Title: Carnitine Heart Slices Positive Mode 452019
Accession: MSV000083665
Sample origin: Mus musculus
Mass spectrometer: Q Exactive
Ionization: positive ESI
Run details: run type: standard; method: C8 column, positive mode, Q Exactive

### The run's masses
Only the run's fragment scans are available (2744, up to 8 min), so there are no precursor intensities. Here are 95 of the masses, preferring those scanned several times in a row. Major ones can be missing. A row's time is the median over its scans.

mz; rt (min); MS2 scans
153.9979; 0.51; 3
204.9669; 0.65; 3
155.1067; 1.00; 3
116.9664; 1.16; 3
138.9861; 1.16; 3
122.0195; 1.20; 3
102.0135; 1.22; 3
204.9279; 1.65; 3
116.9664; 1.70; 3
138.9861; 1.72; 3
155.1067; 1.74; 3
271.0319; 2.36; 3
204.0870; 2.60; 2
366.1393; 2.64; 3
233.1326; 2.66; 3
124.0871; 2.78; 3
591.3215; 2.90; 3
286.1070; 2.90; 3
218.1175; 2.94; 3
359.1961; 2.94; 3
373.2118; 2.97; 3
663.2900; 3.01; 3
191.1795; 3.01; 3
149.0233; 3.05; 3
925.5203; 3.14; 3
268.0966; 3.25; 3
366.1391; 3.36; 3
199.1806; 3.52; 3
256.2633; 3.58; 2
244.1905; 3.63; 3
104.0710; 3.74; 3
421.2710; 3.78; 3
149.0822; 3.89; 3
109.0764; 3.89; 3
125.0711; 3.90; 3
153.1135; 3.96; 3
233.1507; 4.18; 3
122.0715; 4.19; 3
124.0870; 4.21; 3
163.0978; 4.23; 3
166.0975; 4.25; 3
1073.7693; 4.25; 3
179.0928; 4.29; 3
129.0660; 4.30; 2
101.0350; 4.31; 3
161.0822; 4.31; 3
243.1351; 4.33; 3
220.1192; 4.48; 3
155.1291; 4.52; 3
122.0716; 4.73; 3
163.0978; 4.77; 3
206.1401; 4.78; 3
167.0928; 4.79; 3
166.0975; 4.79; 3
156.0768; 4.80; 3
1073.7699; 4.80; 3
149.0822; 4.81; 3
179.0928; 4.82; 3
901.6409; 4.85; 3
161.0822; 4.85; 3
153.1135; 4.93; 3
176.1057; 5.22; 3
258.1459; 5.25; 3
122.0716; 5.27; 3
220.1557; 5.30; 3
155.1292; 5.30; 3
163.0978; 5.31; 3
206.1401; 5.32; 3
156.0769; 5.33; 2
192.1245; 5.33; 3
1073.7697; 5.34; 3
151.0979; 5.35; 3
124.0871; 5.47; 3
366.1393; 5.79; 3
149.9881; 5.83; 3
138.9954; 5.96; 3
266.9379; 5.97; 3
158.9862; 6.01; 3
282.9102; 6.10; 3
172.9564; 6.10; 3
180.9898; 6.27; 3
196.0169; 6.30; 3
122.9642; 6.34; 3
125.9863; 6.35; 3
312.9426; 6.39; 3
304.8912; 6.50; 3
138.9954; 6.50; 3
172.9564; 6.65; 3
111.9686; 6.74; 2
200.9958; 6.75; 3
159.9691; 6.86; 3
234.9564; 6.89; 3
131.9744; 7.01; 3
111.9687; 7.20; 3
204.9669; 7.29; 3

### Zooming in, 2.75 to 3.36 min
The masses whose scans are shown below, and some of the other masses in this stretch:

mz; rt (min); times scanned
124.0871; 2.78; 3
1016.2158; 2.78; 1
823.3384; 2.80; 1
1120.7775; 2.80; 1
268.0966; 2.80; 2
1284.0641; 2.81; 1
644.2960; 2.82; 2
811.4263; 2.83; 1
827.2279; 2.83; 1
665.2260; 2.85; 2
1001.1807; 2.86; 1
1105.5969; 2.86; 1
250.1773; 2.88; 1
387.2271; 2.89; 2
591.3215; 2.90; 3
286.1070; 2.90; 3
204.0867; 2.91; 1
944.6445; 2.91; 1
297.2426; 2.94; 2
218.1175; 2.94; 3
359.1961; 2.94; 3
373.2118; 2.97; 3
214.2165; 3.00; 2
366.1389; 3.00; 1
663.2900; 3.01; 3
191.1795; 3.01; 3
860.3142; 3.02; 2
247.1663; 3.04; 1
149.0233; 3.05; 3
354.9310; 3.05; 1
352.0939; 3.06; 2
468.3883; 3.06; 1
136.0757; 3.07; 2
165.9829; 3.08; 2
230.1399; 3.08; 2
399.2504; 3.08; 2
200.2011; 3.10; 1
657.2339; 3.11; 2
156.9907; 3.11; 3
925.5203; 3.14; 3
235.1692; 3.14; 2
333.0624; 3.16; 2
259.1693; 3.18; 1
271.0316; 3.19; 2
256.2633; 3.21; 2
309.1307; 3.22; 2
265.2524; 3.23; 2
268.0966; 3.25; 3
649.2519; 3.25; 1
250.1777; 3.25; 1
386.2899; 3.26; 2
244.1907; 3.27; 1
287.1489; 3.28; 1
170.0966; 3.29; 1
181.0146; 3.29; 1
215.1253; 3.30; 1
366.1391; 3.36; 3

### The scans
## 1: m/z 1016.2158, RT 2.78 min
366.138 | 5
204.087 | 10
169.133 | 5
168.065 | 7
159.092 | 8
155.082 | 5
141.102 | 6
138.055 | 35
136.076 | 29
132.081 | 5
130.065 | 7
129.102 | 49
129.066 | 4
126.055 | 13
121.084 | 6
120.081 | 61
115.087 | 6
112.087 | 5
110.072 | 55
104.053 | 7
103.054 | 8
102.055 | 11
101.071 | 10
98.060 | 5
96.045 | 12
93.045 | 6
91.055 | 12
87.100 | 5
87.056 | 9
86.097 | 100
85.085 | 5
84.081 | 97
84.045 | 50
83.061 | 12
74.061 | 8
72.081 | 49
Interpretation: Fragments with one fitting formula: 168.065 C8H10NO3+, 159.092 C10H11N2+, 141.102 C7H13N2O+, 138.055 C7H8NO2+, 136.076 C8H10NO+, 130.065 C9H8N+, 129.102 C6H13N2O+, 126.055 C6H8NO2+, 120.081 C8H10N+, 115.087 C5H11N2O+, 112.087 C5H10N3+, 110.072 C5H8N3+, 103.054 C8H7+, 102.055 C4H8NO2+, 101.071 C4H9N2O+, 96.045 C5H6NO+, 93.045 C5H5N2+, 91.055 C7H7+, 87.056 C3H7N2O+, 86.097 C5H12N+, 84.081 C5H10N+, 84.045 C4H6NO+, 83.061 C4H7N2+, 74.061 C3H8NO+. Commonly read as 136.076 (tyrosine immonium), 120.081 (phenylalanine immonium), 110.072 (histidine immonium), though other structures fit. Formula: undetermined. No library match.

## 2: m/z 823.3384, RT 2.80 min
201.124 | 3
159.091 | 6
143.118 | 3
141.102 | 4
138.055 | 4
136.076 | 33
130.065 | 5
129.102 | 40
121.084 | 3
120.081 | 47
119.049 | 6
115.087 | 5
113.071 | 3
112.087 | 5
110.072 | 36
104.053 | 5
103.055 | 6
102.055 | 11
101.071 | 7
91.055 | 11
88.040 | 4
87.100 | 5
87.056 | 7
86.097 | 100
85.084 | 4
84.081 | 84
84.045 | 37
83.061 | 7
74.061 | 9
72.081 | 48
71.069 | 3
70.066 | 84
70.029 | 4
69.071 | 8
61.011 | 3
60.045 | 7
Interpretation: Fragments with one fitting formula: 159.091 C10H11N2+, 136.076 C8H10NO+, 129.102 C6H13N2O+, 120.081 C8H10N+, 115.087 C5H11N2O+, 112.087 C5H10N3+, 110.072 C5H8N3+, 103.055 C8H7+, 102.055 C4H8NO2+, 101.071 C4H9N2O+, 91.055 C7H7+, 87.056 C3H7N2O+, 86.097 C5H12N+, 84.081 C5H10N+, 84.045 C4H6NO+, 83.061 C4H7N2+. Commonly read as 136.076 (tyrosine immonium), 120.081 (phenylalanine immonium), 110.072 (histidine immonium), though other structures fit. Formula: undetermined. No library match.

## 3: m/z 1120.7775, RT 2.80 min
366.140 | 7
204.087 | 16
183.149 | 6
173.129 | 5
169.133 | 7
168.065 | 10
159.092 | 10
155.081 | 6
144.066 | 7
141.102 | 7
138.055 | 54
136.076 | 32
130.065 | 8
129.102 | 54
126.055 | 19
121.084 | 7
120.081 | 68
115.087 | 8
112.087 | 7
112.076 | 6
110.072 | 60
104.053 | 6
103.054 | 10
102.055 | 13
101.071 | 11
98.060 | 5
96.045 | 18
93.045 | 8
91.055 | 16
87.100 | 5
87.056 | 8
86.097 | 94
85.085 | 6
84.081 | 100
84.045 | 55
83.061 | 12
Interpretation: Fragments with one fitting formula: 173.129 C8H17N2O2+, 169.133 C9H17N2O+, 168.065 C8H10NO3+, 159.092 C10H11N2+, 155.081 C7H11N2O2+, 144.066 C6H10NO3+, 141.102 C7H13N2O+, 138.055 C7H8NO2+, 136.076 C8H10NO+, 130.065 C9H8N+, 129.102 C6H13N2O+, 126.055 C6H8NO2+, 120.081 C8H10N+, 115.087 C5H11N2O+, 112.087 C5H10N3+, 112.076 C6H10NO+, 110.072 C5H8N3+, 103.054 C8H7+, 102.055 C4H8NO2+, 101.071 C4H9N2O+, 98.060 C5H8NO+, 96.045 C5H6NO+, 93.045 C5H5N2+, 91.055 C7H7+, 87.056 C3H7N2O+, 86.097 C5H12N+, 84.081 C5H10N+, 84.045 C4H6NO+, 83.061 C4H7N2+. Commonly read as 136.076 (tyrosine immonium), 120.081 (phenylalanine immonium), 110.072 (histidine immonium), though other structures fit. Formula: undetermined. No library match.

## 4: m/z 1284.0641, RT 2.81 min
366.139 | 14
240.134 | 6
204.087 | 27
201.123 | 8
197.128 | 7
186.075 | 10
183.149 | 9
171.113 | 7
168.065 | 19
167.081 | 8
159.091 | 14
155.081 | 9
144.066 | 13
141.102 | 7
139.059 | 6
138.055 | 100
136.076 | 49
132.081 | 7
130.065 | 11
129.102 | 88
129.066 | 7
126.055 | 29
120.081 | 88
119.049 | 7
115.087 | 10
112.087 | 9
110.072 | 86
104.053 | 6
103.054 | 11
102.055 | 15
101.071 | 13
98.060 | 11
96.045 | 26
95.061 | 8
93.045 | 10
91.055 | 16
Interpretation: Fragments with one fitting formula: 171.113 C8H15N2O2+, 168.065 C8H10NO3+, 159.091 C10H11N2+, 155.081 C7H11N2O2+, 144.066 C6H10NO3+, 141.102 C7H13N2O+, 138.055 C7H8NO2+, 136.076 C8H10NO+, 132.081 C9H10N+, 130.065 C9H8N+, 129.102 C6H13N2O+, 129.066 C5H9N2O2+, 126.055 C6H8NO2+, 120.081 C8H10N+, 115.087 C5H11N2O+, 112.087 C5H10N3+, 110.072 C5H8N3+, 103.054 C8H7+, 102.055 C4H8NO2+, 101.071 C4H9N2O+, 98.060 C5H8NO+, 96.045 C5H6NO+, 95.061 C5H7N2+, 93.045 C5H5N2+, 91.055 C7H7+. Commonly read as 136.076 (tyrosine immonium), 120.081 (phenylalanine immonium), 110.072 (histidine immonium), though other structures fit. Formula: undetermined. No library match.

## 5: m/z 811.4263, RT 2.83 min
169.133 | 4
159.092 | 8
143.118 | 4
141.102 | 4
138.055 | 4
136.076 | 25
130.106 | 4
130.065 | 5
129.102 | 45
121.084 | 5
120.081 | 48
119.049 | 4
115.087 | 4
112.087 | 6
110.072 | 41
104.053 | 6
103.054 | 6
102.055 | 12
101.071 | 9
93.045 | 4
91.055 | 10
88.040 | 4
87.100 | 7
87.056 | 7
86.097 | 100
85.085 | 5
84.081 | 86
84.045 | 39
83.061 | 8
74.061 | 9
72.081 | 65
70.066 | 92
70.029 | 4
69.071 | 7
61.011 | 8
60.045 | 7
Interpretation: Fragments with one fitting formula: 159.092 C10H11N2+, 136.076 C8H10NO+, 129.102 C6H13N2O+, 120.081 C8H10N+, 112.087 C5H10N3+, 110.072 C5H8N3+, 103.054 C8H7+, 102.055 C4H8NO2+, 101.071 C4H9N2O+, 91.055 C7H7+, 87.056 C3H7N2O+, 86.097 C5H12N+, 84.081 C5H10N+, 84.045 C4H6NO+. Commonly read as 136.076 (tyrosine immonium), 120.081 (phenylalanine immonium), 110.072 (histidine immonium), though other structures fit. Formula: undetermined. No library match.

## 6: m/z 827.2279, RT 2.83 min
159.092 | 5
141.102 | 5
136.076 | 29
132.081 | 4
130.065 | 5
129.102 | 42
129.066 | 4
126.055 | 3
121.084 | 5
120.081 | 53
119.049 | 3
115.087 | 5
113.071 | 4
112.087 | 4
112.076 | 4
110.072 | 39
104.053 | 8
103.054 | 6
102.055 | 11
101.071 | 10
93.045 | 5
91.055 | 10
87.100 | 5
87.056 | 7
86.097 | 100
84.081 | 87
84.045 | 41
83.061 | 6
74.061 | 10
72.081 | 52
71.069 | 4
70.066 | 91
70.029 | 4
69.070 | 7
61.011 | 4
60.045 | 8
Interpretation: Fragments with one fitting formula: 136.076 C8H10NO+, 129.102 C6H13N2O+, 120.081 C8H10N+, 110.072 C5H8N3+, 103.054 C8H7+, 102.055 C4H8NO2+, 101.071 C4H9N2O+, 91.055 C7H7+, 86.097 C5H12N+, 84.081 C5H10N+, 84.045 C4H6NO+, 83.061 C4H7N2+. Commonly read as 136.076 (tyrosine immonium), 120.081 (phenylalanine immonium), 110.072 (histidine immonium), though other structures fit. Formula: undetermined. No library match.

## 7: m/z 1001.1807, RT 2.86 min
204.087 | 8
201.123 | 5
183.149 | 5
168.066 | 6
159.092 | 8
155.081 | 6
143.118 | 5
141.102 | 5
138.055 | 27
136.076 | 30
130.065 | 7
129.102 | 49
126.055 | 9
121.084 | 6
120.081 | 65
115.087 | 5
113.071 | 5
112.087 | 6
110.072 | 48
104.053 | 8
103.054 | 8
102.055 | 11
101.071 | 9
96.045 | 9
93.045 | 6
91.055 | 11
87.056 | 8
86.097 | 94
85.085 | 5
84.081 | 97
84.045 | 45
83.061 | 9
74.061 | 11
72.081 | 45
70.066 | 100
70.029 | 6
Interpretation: Fragments with one fitting formula: 168.066 C8H10NO3+, 159.092 C10H11N2+, 155.081 C7H11N2O2+, 141.102 C7H13N2O+, 138.055 C7H8NO2+, 136.076 C8H10NO+, 130.065 C9H8N+, 129.102 C6H13N2O+, 126.055 C6H8NO2+, 120.081 C8H10N+, 115.087 C5H11N2O+, 113.071 C5H9N2O+, 112.087 C5H10N3+, 110.072 C5H8N3+, 103.054 C8H7+, 102.055 C4H8NO2+, 101.071 C4H9N2O+, 96.045 C5H6NO+, 93.045 C5H5N2+, 91.055 C7H7+, 87.056 C3H7N2O+, 86.097 C5H12N+, 84.081 C5H10N+, 84.045 C4H6NO+, 83.061 C4H7N2+. Commonly read as 136.076 (tyrosine immonium), 120.081 (phenylalanine immonium), 110.072 (histidine immonium), though other structures fit. Formula: undetermined. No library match.

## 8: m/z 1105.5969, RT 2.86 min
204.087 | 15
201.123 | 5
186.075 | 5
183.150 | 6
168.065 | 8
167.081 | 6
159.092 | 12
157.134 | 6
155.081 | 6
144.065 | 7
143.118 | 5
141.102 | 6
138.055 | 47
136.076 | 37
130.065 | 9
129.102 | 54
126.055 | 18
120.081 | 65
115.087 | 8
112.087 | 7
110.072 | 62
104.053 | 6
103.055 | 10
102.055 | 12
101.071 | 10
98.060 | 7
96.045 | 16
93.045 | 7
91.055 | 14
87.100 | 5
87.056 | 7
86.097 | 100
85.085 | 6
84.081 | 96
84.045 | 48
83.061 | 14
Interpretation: Fragments with one fitting formula: 168.065 C8H10NO3+, 159.092 C10H11N2+, 157.134 C8H17N2O+, 155.081 C7H11N2O2+, 144.065 C6H10NO3+, 143.118 C7H15N2O+, 141.102 C7H13N2O+, 138.055 C7H8NO2+, 136.076 C8H10NO+, 130.065 C9H8N+, 129.102 C6H13N2O+, 126.055 C6H8NO2+, 120.081 C8H10N+, 115.087 C5H11N2O+, 112.087 C5H10N3+, 110.072 C5H8N3+, 103.055 C8H7+, 102.055 C4H8NO2+, 101.071 C4H9N2O+, 98.060 C5H8NO+, 96.045 C5H6NO+, 93.045 C5H5N2+, 91.055 C7H7+, 87.056 C3H7N2O+, 86.097 C5H12N+, 84.081 C5H10N+, 84.045 C4H6NO+, 83.061 C4H7N2+. Commonly read as 136.076 (tyrosine immonium), 120.081 (phenylalanine immonium), 110.072 (histidine immonium), though other structures fit. Formula: undetermined. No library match.

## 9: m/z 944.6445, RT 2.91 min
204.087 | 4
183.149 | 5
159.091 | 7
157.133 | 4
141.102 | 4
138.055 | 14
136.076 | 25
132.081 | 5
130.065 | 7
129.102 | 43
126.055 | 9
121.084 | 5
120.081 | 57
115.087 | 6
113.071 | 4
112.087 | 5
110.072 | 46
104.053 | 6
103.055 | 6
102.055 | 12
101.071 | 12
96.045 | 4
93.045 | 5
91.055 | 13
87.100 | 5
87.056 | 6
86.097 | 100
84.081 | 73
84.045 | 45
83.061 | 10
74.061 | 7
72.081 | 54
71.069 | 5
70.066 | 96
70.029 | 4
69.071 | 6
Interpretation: Likely the lipid LPE O-18:2 (C23H46NO6P, [2M+NH4]+). Another ion of the same compound would help confirm this.
Peak formulas, by exact mass:
69.071: C5H9+
70.029: C3H4NO+
70.066: C4H8N+
72.081: C4H10N+
74.061: C3H8NO+
83.061: C4H7N2+
84.045: C4H6NO+
84.081: C5H10N+
86.097: C5H12N+
87.056: C3H7N2O+
91.055: C7H7+
93.045: C5H5N2+
96.045: C5H6NO+
101.071: C4H9N2O+
102.055: C4H8NO2+
103.055: C8H7+
110.072: C5H8N3+
112.087: C5H10N3+
113.071: C5H9N2O+
115.087: C5H11N2O+
120.081: C8H10N+
126.055: C6H8NO2+
129.102: C6H13N2O+
132.081: C9H10N+
136.076: C8H10NO+
138.055: C7H8NO2+
141.102: C7H13N2O+
157.133: C8H17N2O+
159.091: C10H11N2+
183.149: C10H19N2O+
204.087: C8H14NO5+

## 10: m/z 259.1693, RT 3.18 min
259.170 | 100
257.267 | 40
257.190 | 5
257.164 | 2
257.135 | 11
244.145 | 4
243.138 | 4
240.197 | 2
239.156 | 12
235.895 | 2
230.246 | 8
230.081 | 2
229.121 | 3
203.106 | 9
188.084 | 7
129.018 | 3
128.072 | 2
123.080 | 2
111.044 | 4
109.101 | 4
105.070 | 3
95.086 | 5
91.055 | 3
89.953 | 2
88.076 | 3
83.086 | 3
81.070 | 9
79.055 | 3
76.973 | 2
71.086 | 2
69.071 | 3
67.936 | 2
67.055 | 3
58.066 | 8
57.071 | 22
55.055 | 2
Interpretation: Ion C17H23O2+, likely [M+H]+ of C17H22O2; structure open.

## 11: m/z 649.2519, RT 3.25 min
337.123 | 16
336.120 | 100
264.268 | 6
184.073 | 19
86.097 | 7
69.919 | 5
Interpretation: Likely Coumarin 314, CCOC(=O)c1cc2cc3c4c(c2oc1=O)CCCN4CCC3 (C18H19NO4, [2M+Na]+). Another ion of the same compound would help confirm this.
Peak formulas, by exact mass:
86.097: C5H12N+
336.120: C18H19NNaO4+

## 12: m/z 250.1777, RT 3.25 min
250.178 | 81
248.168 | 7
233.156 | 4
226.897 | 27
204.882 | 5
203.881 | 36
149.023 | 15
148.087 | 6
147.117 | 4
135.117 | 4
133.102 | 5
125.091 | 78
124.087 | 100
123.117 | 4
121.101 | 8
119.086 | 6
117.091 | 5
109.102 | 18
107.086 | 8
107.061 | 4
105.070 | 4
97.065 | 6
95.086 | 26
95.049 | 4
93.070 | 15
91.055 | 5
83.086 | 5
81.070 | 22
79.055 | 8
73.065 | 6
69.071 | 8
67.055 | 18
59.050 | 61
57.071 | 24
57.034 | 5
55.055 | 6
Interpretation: Ion formula C13H25NNaO2+; adduct and structure open. Another ion of the same compound would help confirm this.

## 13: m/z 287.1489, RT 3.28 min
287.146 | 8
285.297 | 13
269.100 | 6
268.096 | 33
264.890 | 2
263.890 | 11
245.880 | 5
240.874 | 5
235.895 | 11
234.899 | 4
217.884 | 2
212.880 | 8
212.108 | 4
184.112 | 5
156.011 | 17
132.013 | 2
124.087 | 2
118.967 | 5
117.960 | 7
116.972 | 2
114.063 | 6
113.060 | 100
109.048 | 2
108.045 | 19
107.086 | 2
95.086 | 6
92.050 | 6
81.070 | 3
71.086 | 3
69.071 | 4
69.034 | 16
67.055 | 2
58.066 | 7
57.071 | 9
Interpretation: [M+H]+ of C14H22O6; best candidate, uncertain: C=C(C)C(=O)OCCOCCOCCOC(=O)C(=C)C. A better scan would help confirm this.
Structure candidates for C14H22O6 [M+H]+, most likely first:
C=C(C)C(=O)OCCOCCOCCOC(=O)C(=C)C: 59%
not listed: 41%
Peak formulas, by exact mass:
57.071: C4H9+
69.034: C4H5O+
69.071: C5H9+
95.086: C7H11+
113.060: C6H9O2+
287.146: C14H23O6+ (precursor)

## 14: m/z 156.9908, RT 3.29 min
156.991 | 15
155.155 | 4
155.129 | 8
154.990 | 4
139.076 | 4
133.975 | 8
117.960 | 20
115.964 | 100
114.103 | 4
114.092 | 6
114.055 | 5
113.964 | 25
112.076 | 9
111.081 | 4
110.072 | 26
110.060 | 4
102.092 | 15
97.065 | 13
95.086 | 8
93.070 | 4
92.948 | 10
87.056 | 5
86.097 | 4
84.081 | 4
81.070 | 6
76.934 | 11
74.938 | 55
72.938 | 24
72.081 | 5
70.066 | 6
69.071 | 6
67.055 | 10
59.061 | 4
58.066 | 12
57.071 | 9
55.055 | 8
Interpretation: Likely inorganic or metal-containing ion. A better scan would help confirm this.

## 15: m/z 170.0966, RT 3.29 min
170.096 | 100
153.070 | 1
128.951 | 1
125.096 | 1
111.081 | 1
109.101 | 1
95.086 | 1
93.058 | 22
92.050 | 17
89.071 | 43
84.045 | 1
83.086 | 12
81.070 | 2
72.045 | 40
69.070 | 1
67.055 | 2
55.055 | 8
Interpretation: Ion formula C12H12N+; adduct and structure open.

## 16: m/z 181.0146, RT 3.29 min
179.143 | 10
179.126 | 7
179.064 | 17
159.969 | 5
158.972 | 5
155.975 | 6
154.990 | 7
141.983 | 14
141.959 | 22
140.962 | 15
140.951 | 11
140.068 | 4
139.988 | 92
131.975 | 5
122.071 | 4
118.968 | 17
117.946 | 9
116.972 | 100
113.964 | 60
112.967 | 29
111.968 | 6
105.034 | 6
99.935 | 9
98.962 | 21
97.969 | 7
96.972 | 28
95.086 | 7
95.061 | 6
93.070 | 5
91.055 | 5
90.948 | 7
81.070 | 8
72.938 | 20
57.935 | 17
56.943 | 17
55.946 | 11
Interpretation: Likely inorganic or metal-containing ion.

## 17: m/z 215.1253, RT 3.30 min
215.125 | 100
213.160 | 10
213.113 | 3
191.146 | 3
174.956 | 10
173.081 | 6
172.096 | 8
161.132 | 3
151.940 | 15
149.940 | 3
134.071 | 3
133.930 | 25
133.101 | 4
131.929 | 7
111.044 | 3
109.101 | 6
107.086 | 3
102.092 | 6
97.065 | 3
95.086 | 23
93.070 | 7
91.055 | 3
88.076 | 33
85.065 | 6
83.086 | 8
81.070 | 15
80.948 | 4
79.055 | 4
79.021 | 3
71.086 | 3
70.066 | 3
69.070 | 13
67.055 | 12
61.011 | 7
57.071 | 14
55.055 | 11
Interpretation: Fragments with one fitting formula: 134.071 C7H8N3+, 70.066 C4H8N+. Formula: undetermined. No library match.

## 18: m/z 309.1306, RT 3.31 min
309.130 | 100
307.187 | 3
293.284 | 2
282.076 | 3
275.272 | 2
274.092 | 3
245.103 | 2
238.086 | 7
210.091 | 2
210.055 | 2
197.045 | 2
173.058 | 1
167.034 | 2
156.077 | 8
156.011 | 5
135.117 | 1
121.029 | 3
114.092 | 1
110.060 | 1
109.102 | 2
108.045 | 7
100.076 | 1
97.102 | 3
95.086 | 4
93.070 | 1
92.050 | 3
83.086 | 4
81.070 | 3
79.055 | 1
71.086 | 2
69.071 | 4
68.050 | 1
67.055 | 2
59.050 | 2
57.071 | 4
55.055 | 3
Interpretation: [M+Na]+ of C14H22O6; best candidate, uncertain: C=C(C)C(=O)OCCOCCOCCOC(=O)C(=C)C. Another ion of the same compound would help confirm this.
Peak formulas, by exact mass:
55.055: C4H7+
57.071: C4H9+
59.050: C3H7O+
67.055: C5H7+
69.071: C5H9+
71.086: C5H11+
79.055: C6H7+
81.070: C6H9+
83.086: C6H11+
93.070: C7H9+
95.086: C7H11+
97.102: C7H13+
109.102: C8H13+
121.029: C7H5O2+
135.117: C10H15+
167.034: C8H7O4+
197.045: C9H9O5+
245.103: C11H17O6+ (loss of C3H5Na)
309.130: C14H22NaO6+ (precursor)

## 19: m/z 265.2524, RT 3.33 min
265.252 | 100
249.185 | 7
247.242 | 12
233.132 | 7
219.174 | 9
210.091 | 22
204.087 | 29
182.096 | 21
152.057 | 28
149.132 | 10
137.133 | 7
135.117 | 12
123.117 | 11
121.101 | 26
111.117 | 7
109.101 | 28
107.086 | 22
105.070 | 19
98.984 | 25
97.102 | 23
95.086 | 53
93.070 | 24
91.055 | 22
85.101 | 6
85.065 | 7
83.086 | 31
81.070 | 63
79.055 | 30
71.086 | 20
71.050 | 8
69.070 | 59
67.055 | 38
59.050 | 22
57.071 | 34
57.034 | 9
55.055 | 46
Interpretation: Ion C18H33O+, likely [M+H-H2O]+ of C18H34O2; structure open.
Peak formulas, by exact mass:
55.055: C4H7+
57.034: C3H5O+
57.071: C4H9+
59.050: C3H7O+
67.055: C5H7+
69.070: C5H9+
71.050: C4H7O+
71.086: C5H11+
79.055: C6H7+
81.070: C6H9+
83.086: C6H11+
85.065: C5H9O+
85.101: C6H13+
91.055: C7H7+
93.070: C7H9+
95.086: C7H11+
97.102: C7H13+
105.070: C8H9+
107.086: C8H11+
109.101: C8H13+
111.117: C8H15+
121.101: C9H13+
123.117: C9H15+
135.117: C10H15+
137.133: C10H17+
149.132: C11H17+
247.242: C18H31+ (loss of H2O)
265.252: C18H33O+ (precursor)

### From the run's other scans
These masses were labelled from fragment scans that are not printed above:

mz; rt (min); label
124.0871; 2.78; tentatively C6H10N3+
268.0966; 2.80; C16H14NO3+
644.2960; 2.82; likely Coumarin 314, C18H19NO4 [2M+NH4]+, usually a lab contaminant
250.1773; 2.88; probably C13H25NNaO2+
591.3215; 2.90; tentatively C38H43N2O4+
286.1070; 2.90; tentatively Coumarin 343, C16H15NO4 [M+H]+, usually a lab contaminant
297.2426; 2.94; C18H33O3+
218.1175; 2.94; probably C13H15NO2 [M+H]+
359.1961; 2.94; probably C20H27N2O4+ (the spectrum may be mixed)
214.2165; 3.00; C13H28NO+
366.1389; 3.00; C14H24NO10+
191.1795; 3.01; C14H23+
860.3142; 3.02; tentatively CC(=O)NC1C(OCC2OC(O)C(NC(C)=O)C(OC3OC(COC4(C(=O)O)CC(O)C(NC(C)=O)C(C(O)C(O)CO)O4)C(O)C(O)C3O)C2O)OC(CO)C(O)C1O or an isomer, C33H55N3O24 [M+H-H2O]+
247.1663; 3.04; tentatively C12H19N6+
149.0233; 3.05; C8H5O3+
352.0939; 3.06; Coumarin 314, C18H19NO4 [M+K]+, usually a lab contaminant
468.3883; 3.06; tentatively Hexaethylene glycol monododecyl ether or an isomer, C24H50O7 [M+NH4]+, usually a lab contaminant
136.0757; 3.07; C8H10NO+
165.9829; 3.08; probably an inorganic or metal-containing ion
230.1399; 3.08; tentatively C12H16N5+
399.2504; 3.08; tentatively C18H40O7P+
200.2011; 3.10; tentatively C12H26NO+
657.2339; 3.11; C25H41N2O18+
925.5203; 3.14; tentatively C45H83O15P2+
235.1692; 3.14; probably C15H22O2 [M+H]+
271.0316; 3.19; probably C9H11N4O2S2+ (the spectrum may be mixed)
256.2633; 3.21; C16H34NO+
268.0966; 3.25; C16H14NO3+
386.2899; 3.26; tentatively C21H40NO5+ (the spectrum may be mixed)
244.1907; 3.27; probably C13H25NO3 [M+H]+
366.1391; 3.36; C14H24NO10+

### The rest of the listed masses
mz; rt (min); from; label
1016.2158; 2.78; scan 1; unknown
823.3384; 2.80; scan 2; unknown
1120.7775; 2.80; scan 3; unknown
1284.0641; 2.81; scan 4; unknown
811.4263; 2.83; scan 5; unknown
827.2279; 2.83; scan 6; unknown
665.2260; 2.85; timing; probably [2M+K]+ of the molecule that gives 644.2960 (likely Coumarin 314), usually a lab contaminant
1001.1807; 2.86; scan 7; unknown
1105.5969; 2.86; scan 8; unknown
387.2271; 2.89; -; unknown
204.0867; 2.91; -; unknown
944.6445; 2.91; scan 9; likely LPE O-18:2, C23H46NO6P [2M+NH4]+
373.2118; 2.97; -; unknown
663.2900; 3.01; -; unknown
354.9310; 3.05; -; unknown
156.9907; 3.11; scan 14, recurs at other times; probably an inorganic or metal-containing ion (perhaps background, or a peak's tail)
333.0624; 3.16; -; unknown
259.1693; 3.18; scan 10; probably C17H22O2 [M+H]+
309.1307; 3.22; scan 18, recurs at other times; tentatively C=C(C)C(=O)OCCOCCOCCOC(=O)C(=C)C, C14H22O6 [M+Na]+, usually a lab contaminant (perhaps background, or a peak's tail)
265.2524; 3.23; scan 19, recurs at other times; probably C18H34O2 [M+H-H2O]+ (perhaps background, or a peak's tail)
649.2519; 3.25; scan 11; likely Coumarin 314, C18H19NO4 [2M+Na]+, usually a lab contaminant
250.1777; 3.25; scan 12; probably C13H25NNaO2+
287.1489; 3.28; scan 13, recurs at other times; tentatively C=C(C)C(=O)OCCOCCOCCOC(=O)C(=C)C, C14H22O6 [M+H]+, usually a lab contaminant (perhaps background, or a peak's tail)
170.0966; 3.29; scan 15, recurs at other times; probably C12H12N+ (perhaps background, or a peak's tail)
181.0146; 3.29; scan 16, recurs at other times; probably an inorganic or metal-containing ion (perhaps background, or a peak's tail)
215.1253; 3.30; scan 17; unknown

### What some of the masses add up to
- At 2.82 min, 2 masses probably come from one molecule, likely Coumarin 314 (C18H19NO4), usually a lab contaminant: 644.2960 [2M+NH4]+ and 665.2260 [2M+K]+.